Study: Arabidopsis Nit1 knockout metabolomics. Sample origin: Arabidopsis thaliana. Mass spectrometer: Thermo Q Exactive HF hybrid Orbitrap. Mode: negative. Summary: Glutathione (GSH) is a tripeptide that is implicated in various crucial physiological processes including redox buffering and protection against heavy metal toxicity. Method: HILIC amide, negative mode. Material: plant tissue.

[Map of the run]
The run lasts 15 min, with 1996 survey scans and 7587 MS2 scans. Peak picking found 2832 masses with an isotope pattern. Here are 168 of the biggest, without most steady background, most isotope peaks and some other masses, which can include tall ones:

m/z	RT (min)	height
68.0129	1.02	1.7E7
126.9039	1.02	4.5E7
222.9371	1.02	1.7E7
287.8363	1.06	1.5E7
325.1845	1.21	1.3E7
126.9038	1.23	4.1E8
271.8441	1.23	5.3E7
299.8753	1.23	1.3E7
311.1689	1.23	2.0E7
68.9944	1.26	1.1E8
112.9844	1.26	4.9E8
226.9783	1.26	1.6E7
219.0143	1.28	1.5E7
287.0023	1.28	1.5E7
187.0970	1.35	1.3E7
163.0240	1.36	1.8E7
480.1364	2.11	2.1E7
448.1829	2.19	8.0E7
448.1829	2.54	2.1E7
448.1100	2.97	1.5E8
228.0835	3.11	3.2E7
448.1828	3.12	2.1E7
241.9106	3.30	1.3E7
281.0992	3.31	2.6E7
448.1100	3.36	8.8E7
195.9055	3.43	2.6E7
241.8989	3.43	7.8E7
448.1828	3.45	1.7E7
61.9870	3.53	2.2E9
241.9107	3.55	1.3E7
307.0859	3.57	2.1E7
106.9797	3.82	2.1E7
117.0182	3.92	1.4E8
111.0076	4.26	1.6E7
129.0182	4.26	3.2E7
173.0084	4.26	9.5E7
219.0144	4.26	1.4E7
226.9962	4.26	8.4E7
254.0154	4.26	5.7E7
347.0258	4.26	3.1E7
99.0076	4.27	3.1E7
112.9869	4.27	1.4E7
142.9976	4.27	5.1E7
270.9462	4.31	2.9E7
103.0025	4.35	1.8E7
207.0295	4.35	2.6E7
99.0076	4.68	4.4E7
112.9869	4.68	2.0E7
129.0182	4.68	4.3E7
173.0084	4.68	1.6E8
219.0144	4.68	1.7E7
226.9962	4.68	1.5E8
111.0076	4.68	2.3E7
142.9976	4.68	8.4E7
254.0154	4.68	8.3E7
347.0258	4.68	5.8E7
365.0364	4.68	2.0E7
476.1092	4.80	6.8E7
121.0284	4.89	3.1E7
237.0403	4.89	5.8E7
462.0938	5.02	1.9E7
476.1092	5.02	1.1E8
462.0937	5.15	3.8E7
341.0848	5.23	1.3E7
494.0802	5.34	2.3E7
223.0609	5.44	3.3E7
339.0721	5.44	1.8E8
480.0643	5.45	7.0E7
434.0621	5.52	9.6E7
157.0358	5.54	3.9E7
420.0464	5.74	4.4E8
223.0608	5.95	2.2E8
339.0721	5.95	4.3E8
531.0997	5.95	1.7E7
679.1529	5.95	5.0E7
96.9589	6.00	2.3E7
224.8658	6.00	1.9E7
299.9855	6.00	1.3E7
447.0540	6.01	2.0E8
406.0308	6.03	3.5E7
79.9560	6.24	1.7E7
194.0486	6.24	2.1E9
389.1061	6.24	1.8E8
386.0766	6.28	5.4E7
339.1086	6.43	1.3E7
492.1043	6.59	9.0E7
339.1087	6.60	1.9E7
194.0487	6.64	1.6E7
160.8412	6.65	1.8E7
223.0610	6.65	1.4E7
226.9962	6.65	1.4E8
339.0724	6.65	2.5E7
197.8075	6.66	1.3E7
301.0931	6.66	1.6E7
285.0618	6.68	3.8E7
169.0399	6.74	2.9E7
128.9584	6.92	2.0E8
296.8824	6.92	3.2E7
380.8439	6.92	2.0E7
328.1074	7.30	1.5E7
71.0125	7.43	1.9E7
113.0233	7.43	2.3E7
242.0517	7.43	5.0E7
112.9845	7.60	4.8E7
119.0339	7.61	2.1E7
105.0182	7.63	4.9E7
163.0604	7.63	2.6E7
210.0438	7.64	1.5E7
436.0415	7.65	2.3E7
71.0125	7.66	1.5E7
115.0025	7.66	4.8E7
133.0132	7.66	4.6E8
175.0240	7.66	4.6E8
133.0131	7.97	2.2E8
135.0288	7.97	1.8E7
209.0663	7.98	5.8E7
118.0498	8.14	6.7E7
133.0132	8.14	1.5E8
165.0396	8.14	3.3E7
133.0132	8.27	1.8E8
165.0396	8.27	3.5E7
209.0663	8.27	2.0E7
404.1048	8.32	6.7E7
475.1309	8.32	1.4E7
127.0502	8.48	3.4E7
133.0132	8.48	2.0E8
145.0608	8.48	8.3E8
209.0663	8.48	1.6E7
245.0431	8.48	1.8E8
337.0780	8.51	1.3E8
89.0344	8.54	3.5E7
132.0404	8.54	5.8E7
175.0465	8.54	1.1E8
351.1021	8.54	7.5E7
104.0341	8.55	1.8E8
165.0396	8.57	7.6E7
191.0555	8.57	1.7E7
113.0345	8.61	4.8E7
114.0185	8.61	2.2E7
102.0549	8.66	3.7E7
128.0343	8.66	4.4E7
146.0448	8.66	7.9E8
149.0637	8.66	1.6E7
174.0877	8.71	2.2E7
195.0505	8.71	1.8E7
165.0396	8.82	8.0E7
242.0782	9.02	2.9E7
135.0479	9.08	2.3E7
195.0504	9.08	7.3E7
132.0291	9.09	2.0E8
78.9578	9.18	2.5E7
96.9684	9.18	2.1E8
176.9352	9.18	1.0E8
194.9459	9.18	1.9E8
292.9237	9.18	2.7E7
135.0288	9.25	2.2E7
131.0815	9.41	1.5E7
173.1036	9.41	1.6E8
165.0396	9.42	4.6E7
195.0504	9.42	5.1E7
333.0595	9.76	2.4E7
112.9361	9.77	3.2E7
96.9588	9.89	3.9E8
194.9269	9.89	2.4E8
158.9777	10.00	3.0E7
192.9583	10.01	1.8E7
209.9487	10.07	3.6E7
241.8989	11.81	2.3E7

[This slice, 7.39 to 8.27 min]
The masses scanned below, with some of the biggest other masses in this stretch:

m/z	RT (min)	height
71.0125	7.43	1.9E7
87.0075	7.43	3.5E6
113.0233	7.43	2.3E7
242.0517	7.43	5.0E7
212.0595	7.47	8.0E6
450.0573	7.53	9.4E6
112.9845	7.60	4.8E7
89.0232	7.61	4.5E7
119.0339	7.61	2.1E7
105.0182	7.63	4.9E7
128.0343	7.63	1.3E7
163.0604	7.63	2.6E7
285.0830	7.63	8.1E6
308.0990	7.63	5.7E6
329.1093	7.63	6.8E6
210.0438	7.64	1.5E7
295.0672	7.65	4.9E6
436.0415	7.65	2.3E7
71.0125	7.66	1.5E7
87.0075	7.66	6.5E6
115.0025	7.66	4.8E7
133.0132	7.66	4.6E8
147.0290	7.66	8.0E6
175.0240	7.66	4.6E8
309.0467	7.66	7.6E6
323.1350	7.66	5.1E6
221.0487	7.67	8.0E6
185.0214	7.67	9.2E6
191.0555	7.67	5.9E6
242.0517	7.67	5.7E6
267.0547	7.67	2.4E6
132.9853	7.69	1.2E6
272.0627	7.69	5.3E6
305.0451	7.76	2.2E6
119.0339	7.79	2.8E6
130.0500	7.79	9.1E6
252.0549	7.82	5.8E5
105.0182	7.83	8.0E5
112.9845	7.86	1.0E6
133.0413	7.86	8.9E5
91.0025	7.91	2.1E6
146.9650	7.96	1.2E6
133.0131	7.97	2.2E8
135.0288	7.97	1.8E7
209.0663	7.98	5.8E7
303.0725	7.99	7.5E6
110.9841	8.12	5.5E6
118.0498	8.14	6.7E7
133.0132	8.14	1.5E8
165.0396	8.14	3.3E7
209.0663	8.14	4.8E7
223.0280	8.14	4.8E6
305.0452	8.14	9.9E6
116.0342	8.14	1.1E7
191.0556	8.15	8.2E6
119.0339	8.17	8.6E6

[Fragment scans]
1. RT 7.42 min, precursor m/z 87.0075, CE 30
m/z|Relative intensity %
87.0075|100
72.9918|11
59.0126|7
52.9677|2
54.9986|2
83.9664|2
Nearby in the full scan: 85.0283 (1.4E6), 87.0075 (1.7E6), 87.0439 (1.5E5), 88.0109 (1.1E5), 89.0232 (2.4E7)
Precursor loses CO to 59.0126. Low-mass fragments fit 72.9918 C2HO3-, 59.0126 C2H3O2-. No formula scored well. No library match.

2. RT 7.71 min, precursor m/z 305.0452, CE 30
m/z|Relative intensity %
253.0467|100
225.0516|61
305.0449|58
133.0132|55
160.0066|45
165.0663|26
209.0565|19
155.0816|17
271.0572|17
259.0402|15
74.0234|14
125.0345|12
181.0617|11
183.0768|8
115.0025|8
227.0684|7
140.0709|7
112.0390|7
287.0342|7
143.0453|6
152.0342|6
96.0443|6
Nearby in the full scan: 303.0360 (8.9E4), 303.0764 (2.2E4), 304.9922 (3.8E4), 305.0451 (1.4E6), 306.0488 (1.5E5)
Low-mass fragments fit 115.0025 C4H3O4-, 112.0390 C5H6NO2-, 74.0234 C2H4NO2-. No formula scored well. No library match.

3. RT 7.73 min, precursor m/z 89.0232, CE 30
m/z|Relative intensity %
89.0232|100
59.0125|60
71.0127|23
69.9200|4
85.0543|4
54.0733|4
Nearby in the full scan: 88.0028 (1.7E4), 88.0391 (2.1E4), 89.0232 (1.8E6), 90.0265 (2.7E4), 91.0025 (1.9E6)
C3H5O3-; most likely C3H6O3 as [M-H]-. No structure assigned. (p = 0.82).
Assigned peaks:
89.0232: C3H5O3- precursor
71.0127: C3H3O2- (H2O lost)
59.0125: C2H3O2- (CH2O lost)

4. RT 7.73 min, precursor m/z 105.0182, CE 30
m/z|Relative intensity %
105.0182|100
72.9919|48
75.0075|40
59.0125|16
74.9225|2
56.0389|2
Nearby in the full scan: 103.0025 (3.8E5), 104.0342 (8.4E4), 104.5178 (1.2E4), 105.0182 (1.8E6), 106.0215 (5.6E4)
Tentative composition C3H5O4-. (p = 0.85).
Assigned peaks:
105.0182: C3H5O4- precursor
75.0075: C2H3O3- (CH2O lost)
72.9919: C2HO3- (CH4O lost)
59.0125: C2H3O2- (CH2O2 lost)

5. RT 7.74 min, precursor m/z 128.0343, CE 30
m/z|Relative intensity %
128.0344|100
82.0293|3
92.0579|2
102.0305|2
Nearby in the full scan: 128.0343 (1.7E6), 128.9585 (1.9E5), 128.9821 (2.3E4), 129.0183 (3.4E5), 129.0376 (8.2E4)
The ion is C5H6NO3-. A better scan would help confirm this. (p = 0.96).
Assigned peaks:
128.0344: C5H6NO3- precursor
82.0293: C4H4NO- (CH2O2 lost)

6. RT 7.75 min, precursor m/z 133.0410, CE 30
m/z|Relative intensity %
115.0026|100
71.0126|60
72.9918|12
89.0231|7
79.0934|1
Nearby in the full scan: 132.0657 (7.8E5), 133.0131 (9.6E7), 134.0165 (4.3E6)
No formula scored well. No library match. The spectrum may be mixed.

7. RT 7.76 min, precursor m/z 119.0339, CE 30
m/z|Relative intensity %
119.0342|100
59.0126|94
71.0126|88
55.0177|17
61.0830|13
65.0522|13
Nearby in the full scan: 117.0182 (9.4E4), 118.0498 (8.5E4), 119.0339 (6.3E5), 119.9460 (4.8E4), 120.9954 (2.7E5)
Tentative composition C4H7O4-. (p = 0.89).
Assigned peaks:
119.0342: C4H7O4- precursor
71.0126: C3H3O2- (CH4O2 lost)
59.0126: C2H3O2- (C2H4O2 lost)
55.0177: C3H3O- (CH2O2 + H2O lost)

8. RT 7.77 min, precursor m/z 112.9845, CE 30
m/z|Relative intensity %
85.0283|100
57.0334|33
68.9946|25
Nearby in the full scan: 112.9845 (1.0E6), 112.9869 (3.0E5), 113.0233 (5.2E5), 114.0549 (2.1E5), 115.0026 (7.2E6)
The ion is C2F3O2-. Some main peaks are unassigned, so the spectrum may be mixed.

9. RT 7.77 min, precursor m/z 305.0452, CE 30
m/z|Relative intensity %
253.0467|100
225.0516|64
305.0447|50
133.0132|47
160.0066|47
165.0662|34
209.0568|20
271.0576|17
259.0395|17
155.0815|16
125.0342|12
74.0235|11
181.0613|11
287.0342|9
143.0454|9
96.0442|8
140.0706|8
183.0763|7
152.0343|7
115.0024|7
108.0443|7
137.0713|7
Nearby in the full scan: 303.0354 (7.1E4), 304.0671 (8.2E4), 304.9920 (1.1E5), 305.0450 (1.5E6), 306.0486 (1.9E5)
Tentative composition C10H13N2O7S-.

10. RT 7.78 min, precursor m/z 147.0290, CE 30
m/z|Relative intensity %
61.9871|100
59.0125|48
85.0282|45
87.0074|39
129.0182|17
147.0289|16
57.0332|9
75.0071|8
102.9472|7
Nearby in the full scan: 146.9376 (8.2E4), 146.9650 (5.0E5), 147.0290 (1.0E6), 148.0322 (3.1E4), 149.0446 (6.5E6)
The ion is C5H7O5-. (p = 0.92).
Assigned peaks:
147.0289: C5H7O5- precursor
129.0182: C5H5O4- (H2O lost)
87.0074: C3H3O3- (C2H4O2 lost)
85.0282: C4H5O2- (CH2O3 lost)
75.0071: C2H3O3- (C3H4O2 lost)
59.0125: C2H3O2- (C3H4O3 lost)
57.0332: C3H5O- (C2H2O4 lost)

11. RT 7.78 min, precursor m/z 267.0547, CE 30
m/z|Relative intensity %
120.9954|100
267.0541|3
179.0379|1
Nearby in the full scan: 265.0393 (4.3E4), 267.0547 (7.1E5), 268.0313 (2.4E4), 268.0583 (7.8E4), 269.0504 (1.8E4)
Tentative composition C9H15O7S-. A better scan would help confirm this. (p = 0.80).
Assigned peaks:
267.0541: C9H15O7S- precursor
120.9954: C3H5O3S-

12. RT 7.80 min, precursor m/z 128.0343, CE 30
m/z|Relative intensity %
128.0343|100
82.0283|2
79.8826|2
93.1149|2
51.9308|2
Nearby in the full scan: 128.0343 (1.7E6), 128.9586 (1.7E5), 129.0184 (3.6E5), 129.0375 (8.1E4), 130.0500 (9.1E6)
The ion is C5H6NO3-. A better scan would help confirm this.

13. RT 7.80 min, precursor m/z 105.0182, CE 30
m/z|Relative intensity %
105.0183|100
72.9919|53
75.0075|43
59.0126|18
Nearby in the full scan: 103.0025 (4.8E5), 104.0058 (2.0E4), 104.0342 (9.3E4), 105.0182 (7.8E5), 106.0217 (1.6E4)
Tentative composition C3H5O4-. (p = 0.85).
Assigned peaks:
105.0183: C3H5O4- precursor
75.0075: C2H3O3- (CH2O lost)
72.9919: C2HO3- (CH4O lost)
59.0126: C2H3O2- (CH2O2 lost)

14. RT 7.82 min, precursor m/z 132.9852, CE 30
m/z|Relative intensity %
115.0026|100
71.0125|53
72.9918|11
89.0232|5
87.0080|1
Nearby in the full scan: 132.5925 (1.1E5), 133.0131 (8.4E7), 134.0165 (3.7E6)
No formula scored well. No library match. The spectrum may be mixed.

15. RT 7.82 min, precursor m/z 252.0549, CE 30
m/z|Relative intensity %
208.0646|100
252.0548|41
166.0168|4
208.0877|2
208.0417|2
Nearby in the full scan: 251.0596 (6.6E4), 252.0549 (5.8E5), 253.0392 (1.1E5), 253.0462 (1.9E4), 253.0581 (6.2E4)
The ion is C8H14NO6S-. A better scan would help confirm this.

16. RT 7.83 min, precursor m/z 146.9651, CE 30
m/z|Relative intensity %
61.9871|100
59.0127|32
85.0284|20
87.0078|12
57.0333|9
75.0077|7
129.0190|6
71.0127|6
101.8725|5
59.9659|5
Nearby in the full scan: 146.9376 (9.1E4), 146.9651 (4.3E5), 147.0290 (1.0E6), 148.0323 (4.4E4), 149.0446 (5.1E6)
No formula scored well. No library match. The spectrum may be mixed.

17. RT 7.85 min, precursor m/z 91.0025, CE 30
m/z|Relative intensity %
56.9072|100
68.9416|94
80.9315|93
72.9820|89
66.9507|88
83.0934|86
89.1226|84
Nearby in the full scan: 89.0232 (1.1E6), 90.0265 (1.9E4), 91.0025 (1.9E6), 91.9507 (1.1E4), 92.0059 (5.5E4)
Likely inorganic or metal-containing ion. (p = 0.65)

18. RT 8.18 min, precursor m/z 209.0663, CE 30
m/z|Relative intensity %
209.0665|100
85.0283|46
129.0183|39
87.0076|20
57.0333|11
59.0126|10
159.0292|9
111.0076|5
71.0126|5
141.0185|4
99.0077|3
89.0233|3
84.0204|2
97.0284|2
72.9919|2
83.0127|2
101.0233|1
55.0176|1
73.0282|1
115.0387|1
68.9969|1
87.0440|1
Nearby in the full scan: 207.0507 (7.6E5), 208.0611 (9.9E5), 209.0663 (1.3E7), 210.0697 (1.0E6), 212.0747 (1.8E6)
C7H13O7-; most likely C7H14O7 as [M-H]-. No structure assigned. (p = 0.99).
Assigned peaks:
209.0665: C7H13O7- precursor
159.0292: C6H7O5-
141.0185: C6H5O4-
129.0183: C5H5O4-
111.0076: C5H3O3-
99.0077: C4H3O3-
89.0233: C3H5O3-
87.0076: C3H3O3-
85.0283: C4H5O2-
71.0126: C3H3O2-
59.0126: C2H3O2-
57.0333: C3H5O-
Possible structures for C7H14O7 [M-H]- (probability):
2,4,5,6-tetrahydroxy-3-methoxyhexanoic acid, COC(C(O)C(=O)O)C(O)C(O)CO (in silico) (0.12)
COC(CO)C(O)C(O)C(O)C(=O)O (in silico) (0.03)
something else (0.85)

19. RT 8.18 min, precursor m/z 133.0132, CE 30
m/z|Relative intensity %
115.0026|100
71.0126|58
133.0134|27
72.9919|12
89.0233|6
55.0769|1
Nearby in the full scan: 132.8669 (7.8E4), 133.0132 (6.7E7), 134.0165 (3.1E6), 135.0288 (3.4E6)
The ion is C4H5O5-. (p = 0.92).
Assigned peaks:
133.0134: C4H5O5- precursor
115.0026: C4H3O4- (H2O lost)
89.0233: C3H5O3- (CO2 lost)
72.9919: C2HO3- (C2H4O2 lost)
71.0126: C3H3O2- (CH2O3 lost)

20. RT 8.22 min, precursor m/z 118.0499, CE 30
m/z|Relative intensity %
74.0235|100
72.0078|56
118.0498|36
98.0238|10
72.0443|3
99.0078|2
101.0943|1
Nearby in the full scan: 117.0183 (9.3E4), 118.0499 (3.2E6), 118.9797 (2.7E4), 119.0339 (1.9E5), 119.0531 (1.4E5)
C4H8NO3-; most likely C4H9NO3 as [M-H]-. No structure assigned. (p = 0.91).
Assigned peaks:
118.0498: C4H8NO3- precursor
74.0235: C2H4NO2- (C2H4O lost)
72.0078: C2H2NO2- (C2H6O lost)
Possible structures for C4H9NO3 [M-H]- (probability):
threonine, CC(O)C(N)C(=O)O (0.25)
2,3-dihydroxybutanamide, CC(O)C(O)C(N)=O (0.16)
O-methylserine, COCC(N)C(=O)O (0.09)
something else (0.50)

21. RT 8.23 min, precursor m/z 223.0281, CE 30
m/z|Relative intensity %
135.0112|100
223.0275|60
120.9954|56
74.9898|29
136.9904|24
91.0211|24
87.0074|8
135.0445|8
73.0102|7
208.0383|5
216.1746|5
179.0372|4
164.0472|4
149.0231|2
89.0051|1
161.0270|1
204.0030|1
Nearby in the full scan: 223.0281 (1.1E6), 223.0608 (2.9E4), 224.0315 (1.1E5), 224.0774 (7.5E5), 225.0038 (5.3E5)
C7H11O6S-; most likely C7H12O6S as [M-H]-. No structure assigned. (p = 1.00).
Assigned peaks:
223.0275: C7H11O6S- precursor
136.9904: C3H5O4S- (C4H6O2 lost)
135.0112: C4H7O3S- (C3H4O3 lost)
120.9954: C3H5O3S-
91.0211: C3H7OS-
87.0074: C3H3O3-
74.9898: C2H3OS-
73.0102: C3H5S-
Possible structures for C7H12O6S [M-H]- (probability):
O=C(O)C(O)CCSCC(O)C(=O)O (in silico) (0.16)
CC(O)(CSCC(O)C(=O)O)C(=O)O (in silico) (0.03)
something else (0.81)

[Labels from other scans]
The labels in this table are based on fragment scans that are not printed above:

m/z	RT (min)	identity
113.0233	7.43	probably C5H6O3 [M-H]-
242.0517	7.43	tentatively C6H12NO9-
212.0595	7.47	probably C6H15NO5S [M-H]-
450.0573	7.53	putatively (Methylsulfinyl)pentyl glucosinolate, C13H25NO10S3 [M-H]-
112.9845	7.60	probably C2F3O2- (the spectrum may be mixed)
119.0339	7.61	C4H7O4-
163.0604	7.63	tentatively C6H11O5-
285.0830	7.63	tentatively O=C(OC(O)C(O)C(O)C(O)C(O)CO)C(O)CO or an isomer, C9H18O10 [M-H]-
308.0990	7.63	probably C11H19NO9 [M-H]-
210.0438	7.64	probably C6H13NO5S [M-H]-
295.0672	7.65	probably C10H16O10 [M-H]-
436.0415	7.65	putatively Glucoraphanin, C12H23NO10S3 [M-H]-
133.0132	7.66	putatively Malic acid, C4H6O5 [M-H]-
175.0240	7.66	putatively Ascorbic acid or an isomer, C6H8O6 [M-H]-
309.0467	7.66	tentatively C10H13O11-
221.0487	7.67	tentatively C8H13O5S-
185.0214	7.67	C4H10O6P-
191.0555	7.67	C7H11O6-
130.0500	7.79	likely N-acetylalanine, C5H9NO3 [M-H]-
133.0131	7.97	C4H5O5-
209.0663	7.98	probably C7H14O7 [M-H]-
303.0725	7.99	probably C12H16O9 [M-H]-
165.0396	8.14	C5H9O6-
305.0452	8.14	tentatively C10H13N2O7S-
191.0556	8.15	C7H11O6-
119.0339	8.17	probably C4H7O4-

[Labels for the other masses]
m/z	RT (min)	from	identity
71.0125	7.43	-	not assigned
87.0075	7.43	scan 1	not assigned
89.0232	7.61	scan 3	probably C3H6O3 [M-H]-
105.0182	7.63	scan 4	tentatively C3H5O4-
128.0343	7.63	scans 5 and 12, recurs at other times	probably C5H6NO3- (perhaps background, or a peak's tail)
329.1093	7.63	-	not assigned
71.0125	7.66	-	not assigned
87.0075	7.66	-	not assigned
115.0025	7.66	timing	probably [M-H-H2O]- of the molecule that gives 133.0132 (putatively Malic acid)
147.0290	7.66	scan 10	C5H7O5-
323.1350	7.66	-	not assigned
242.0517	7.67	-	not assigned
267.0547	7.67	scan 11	tentatively C9H15O7S-
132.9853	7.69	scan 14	not assigned
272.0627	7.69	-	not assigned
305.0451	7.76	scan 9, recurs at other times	tentatively C10H13N2O7S- (perhaps background, or a peak's tail)
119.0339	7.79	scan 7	tentatively C4H7O4-
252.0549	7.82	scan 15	probably C8H14NO6S-
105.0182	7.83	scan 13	tentatively C3H5O4-
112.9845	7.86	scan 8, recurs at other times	probably C2F3O2- (the spectrum may be mixed) (perhaps background, or a peak's tail)
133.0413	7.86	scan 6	not assigned
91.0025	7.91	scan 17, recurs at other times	probably an inorganic or metal-containing ion (perhaps background, or a peak's tail)
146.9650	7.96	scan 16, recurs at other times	not assigned (perhaps background, or a peak's tail)
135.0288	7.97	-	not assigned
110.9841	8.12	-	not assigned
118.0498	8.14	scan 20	probably C4H9NO3 [M-H]-
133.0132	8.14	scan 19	C4H5O5-
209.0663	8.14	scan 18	probably C7H14O7 [M-H]-
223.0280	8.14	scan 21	probably C7H12O6S [M-H]-
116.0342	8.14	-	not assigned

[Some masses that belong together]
- At 7.66 min, 2 masses probably come from one molecule, putatively Malic acid (C4H6O5): 133.0132 [M-H]- and 115.0025 [M-H-H2O]-.